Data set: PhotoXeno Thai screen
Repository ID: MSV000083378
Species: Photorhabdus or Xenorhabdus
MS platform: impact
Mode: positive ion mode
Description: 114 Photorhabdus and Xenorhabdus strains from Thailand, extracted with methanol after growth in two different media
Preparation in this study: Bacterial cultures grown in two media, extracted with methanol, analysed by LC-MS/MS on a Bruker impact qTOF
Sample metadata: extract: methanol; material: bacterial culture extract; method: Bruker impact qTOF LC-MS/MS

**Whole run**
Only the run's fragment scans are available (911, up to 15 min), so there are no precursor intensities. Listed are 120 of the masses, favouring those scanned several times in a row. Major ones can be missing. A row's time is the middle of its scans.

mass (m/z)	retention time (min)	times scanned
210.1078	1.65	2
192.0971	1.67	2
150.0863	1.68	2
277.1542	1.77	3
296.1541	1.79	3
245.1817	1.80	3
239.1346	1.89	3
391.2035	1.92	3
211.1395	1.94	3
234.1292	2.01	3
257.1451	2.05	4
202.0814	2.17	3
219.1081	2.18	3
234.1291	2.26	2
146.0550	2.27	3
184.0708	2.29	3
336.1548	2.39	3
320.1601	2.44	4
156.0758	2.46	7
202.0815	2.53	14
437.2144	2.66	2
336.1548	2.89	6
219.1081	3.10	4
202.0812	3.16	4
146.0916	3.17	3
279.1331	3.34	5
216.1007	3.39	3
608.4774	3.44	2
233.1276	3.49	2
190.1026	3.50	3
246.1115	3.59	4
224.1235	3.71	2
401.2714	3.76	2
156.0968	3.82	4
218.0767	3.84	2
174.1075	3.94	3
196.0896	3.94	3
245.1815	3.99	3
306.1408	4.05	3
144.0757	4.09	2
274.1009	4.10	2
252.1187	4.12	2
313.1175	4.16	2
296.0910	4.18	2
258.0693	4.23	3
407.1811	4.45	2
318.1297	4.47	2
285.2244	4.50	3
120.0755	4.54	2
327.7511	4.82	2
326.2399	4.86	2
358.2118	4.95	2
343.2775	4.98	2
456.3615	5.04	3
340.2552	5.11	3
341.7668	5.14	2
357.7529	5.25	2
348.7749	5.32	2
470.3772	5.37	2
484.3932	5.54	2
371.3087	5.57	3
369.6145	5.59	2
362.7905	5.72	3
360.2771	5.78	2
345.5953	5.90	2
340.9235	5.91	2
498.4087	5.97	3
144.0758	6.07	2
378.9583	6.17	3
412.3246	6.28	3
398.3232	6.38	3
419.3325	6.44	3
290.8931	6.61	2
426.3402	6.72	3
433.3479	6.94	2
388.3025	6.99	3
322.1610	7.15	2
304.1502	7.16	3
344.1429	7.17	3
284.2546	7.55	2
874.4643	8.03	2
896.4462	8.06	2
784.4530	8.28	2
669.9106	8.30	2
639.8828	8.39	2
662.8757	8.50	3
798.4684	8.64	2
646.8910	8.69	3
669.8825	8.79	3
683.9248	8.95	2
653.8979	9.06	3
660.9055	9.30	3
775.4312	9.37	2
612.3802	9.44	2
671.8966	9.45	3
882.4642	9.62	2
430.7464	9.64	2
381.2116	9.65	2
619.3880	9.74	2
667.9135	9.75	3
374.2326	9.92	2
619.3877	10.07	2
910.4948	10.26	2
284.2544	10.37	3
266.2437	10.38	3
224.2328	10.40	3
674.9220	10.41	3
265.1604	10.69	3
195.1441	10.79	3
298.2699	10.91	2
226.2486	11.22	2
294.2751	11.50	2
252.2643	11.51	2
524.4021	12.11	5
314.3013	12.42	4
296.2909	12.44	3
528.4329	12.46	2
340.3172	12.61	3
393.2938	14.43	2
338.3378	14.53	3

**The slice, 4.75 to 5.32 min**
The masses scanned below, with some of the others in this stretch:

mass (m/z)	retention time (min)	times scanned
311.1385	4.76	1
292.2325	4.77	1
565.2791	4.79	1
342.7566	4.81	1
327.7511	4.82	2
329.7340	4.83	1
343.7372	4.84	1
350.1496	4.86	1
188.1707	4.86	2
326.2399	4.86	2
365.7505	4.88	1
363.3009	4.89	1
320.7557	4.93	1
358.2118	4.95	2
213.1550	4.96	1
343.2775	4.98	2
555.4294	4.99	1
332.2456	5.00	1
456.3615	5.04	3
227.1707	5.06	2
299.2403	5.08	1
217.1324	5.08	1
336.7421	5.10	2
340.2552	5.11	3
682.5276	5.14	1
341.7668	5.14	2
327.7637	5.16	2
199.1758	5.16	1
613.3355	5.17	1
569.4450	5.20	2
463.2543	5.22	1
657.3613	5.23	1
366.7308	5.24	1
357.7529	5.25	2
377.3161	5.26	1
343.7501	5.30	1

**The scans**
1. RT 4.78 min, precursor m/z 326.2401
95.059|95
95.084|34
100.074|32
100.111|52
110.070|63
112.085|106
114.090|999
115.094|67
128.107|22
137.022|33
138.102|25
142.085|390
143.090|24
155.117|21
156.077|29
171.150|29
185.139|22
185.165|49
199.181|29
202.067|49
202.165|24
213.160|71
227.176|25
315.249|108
Small ions: 100.111 C6H14N+. Tentative formulas, best first: C17H32N3O3+ 0.20. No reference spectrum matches.

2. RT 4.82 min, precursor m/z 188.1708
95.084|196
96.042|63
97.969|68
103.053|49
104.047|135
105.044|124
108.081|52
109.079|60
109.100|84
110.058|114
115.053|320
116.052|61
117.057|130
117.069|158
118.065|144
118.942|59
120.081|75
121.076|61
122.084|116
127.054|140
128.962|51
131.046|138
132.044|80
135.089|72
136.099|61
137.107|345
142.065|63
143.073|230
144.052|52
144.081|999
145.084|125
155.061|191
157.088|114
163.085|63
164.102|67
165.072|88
Formula: undetermined. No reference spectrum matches.

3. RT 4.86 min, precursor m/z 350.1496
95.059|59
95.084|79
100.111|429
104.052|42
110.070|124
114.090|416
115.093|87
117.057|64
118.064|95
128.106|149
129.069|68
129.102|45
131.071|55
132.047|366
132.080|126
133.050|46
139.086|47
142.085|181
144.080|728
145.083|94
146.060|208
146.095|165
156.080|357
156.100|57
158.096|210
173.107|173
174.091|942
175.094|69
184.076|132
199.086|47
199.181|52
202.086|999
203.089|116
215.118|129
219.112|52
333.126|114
Losses from the precursor: NH3 to 333.126. Small ions: 100.111 C6H14N+. Tentative formulas, best first: C17H24N3O3S+ 0.50. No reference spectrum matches.

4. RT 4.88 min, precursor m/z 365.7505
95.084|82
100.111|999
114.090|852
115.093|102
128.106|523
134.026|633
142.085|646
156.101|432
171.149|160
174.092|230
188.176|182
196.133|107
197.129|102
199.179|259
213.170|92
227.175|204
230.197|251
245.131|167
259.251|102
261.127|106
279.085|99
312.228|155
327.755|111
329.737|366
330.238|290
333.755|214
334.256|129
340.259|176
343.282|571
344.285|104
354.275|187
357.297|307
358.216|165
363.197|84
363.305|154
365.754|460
Small ions: 100.111 C6H14N+. Formula: undetermined. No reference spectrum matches.

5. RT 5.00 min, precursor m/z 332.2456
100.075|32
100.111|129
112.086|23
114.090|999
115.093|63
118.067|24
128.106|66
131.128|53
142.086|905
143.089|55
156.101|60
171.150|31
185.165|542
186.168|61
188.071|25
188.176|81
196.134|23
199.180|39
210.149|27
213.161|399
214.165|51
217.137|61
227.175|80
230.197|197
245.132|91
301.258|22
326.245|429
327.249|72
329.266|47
Small ions: 131.128 C5H15N4+, 100.111 C6H14N+. Formula: undetermined. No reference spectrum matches.

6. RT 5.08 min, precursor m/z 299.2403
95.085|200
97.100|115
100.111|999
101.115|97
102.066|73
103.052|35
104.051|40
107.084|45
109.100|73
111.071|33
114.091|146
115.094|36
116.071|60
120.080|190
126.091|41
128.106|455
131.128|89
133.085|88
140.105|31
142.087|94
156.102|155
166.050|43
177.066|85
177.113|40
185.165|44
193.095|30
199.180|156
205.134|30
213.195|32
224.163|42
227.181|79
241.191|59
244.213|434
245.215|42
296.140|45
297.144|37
Small ions: 131.128 C5H15N4+, 100.111 C6H14N+, 97.100 C7H13+. Formula: undetermined. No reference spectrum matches.

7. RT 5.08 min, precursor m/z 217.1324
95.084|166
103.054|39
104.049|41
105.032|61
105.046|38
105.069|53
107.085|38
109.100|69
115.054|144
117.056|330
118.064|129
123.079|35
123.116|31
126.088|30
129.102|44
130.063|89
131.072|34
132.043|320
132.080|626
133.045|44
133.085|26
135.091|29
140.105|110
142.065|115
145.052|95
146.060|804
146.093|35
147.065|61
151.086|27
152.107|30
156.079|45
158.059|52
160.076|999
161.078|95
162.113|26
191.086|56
C13H17N2O+; most likely C13H16N2O as [M+H]+. No structure assigned. Confidence 0.87.
Fragment ions: m/z 95.084 C7H11+; m/z 104.049 C7H6N+; m/z 105.032 C7H5O+; m/z 105.069 C8H9+; m/z 109.100 C8H13+; m/z 115.054 C9H7+; m/z 118.064 C8H8N+ (loss of C5H9NO); m/z 129.102 C6H13N2O+ (loss of C7H4); m/z 130.063 C9H8N+ (loss of C4H9NO); m/z 132.043 C8H6NO+ (loss of C5H11N); m/z 132.080 C9H10N+ (loss of C4H7NO); m/z 140.105 C8H14NO+ (loss of C5H3N); m/z 142.065 C10H8N+ (loss of C3H9NO); m/z 146.060 C9H8NO+ (loss of C4H9N); m/z 156.079 C11H10N+ (loss of C2H7NO); m/z 158.059 C10H8NO+ (loss of C3H9N); m/z 160.076 C10H10NO+ (loss of C3H7N)
Ranked candidates for C13H16N2O [M+H]+: Oxantel, CN1CCCN=C1C=Cc1cccc(O)c1 (10%); other (90%)

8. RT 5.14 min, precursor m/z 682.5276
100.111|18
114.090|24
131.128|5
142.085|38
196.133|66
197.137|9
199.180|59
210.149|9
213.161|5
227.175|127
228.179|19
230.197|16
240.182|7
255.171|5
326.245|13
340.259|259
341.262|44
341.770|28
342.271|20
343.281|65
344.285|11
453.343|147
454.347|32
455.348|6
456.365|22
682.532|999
C34H68N9O5+; most likely C34H67N9O5 as [M+H]+. No structure assigned. Confidence 0.96. Likely class: Carboxylic acids and derivatives.
Fragment ions: m/z 100.111 C6H14N+; m/z 114.090 C6H12NO+; m/z 142.085 C7H12NO2+; m/z 196.133 C11H18NO2+; m/z 199.180 C11H23N2O+; m/z 227.175 C12H23N2O2+; m/z 230.197 C10H24N5O+; m/z 682.532 precursor

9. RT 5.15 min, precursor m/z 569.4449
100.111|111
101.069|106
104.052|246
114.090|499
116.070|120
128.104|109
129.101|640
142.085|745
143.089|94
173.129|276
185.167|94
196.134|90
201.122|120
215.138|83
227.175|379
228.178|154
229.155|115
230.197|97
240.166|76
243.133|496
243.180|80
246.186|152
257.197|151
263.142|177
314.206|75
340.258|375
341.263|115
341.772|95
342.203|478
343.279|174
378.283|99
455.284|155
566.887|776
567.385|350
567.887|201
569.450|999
Small ions: 116.070 C5H10NO2+, 101.069 C4H9N2O+, 100.111 C6H14N+. Formula: undetermined. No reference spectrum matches.

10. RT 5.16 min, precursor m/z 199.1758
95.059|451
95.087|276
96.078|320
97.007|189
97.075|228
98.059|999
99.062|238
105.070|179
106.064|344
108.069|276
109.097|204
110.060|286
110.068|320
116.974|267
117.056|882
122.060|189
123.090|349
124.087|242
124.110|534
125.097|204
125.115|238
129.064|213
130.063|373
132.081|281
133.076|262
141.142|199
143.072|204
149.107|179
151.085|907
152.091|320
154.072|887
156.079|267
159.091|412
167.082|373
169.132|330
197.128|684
Formula: undetermined. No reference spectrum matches.

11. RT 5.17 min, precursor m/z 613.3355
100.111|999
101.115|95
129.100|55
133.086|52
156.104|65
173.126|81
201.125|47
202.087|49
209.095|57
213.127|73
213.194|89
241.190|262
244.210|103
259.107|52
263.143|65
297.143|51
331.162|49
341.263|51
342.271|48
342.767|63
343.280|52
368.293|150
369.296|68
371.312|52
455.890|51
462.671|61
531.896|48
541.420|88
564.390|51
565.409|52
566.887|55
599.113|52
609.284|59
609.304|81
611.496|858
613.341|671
Best ion formula, uncertain: C26H54NaO14+. This ion alone may not settle the call. Some main peaks are unassigned, so the spectrum may be mixed.

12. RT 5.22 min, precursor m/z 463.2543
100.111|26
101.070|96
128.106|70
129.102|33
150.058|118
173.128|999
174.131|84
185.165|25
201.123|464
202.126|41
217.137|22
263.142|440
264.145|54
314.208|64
C20H39N4O6S+; most likely C20H38N4O6S as [M+H]+. No structure assigned. Confidence 0.99. Likely class: Carboxylic acids and derivatives.
Fragment ions: m/z 101.070 C4H9N2O+; m/z 128.106 C7H14NO+; m/z 150.058 C5H12NO2S+; m/z 173.128 C8H17N2O2+; m/z 201.123 C9H17N2O3+; m/z 263.142 C11H23N2O3S+; m/z 314.208 C15H28N3O4+
Ranked candidates for C20H38N4O6S [M+H]+: CSCCC(NC(=O)C(CC(C)C)NC(=O)C(NC(=O)C(N)C(C)O)C(C)C)C(=O)O (in silico) (15%); CCC(C)C(NC(=O)C(NC(=O)C(N)C(C)O)C(C)C)C(=O)NC(CCSC)C(=O)O (in silico) (5%); other (80%)

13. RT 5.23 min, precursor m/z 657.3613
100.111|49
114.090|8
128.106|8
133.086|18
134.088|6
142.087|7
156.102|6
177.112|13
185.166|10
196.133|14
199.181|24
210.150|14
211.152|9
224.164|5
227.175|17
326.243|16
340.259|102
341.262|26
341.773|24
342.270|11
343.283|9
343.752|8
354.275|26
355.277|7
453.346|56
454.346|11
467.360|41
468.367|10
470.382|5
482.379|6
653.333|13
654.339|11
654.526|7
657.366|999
Best ion formula, uncertain: C28H58NaO15+. This ion alone may not settle the call.

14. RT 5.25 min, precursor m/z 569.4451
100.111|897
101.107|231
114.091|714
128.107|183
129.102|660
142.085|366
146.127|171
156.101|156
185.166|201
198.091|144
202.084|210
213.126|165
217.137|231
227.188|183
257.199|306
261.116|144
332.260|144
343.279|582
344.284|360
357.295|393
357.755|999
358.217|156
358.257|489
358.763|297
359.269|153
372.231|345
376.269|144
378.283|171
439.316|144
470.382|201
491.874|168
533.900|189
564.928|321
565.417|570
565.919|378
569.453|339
Small ions: 146.127 C6H16N3O+, 101.107 C5H13N2+, 100.111 C6H14N+. Formula: undetermined. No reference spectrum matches.

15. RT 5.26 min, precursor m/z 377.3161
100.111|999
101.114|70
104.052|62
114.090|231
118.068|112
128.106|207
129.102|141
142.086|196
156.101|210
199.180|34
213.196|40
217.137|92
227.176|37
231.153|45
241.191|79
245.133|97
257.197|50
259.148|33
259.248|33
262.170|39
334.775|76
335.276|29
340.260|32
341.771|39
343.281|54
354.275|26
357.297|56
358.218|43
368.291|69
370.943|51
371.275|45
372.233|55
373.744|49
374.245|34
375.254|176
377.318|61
Small ions: 100.111 C6H14N+. Tentative formulas, best first: C23H41N2O2+ 0.15. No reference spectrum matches.

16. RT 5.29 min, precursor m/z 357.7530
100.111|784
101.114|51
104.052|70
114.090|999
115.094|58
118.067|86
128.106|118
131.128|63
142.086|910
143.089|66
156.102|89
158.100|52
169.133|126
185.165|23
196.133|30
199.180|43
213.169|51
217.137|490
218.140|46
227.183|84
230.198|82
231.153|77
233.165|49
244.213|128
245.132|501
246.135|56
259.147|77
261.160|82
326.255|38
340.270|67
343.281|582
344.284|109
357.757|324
Small ions: 131.128 C5H15N4+, 100.111 C6H14N+. Formula: undetermined. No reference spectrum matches.

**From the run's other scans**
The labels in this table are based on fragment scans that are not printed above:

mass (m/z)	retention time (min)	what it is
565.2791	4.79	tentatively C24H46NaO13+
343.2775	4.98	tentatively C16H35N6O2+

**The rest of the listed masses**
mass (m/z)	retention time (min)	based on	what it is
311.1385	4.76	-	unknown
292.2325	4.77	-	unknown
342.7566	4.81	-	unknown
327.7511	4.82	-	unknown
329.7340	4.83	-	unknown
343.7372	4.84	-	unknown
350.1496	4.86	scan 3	unknown
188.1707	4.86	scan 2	unknown
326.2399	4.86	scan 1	unknown
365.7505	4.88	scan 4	unknown
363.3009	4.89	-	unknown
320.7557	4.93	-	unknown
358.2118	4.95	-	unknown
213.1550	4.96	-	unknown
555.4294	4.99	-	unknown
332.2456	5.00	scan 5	unknown
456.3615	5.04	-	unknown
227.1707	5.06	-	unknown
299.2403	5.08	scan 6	unknown
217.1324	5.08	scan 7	probably C13H16N2O [M+H]+
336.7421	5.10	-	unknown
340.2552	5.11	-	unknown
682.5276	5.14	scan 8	probably C34H67N9O5 [M+H]+
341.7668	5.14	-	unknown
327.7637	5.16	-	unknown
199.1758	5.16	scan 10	unknown
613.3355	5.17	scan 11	tentatively C26H54NaO14+ (the spectrum may be mixed)
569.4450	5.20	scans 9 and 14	unknown
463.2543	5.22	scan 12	probably C20H38N4O6S [M+H]+
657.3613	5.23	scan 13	tentatively C28H58NaO15+
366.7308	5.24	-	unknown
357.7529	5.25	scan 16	unknown
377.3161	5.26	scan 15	unknown
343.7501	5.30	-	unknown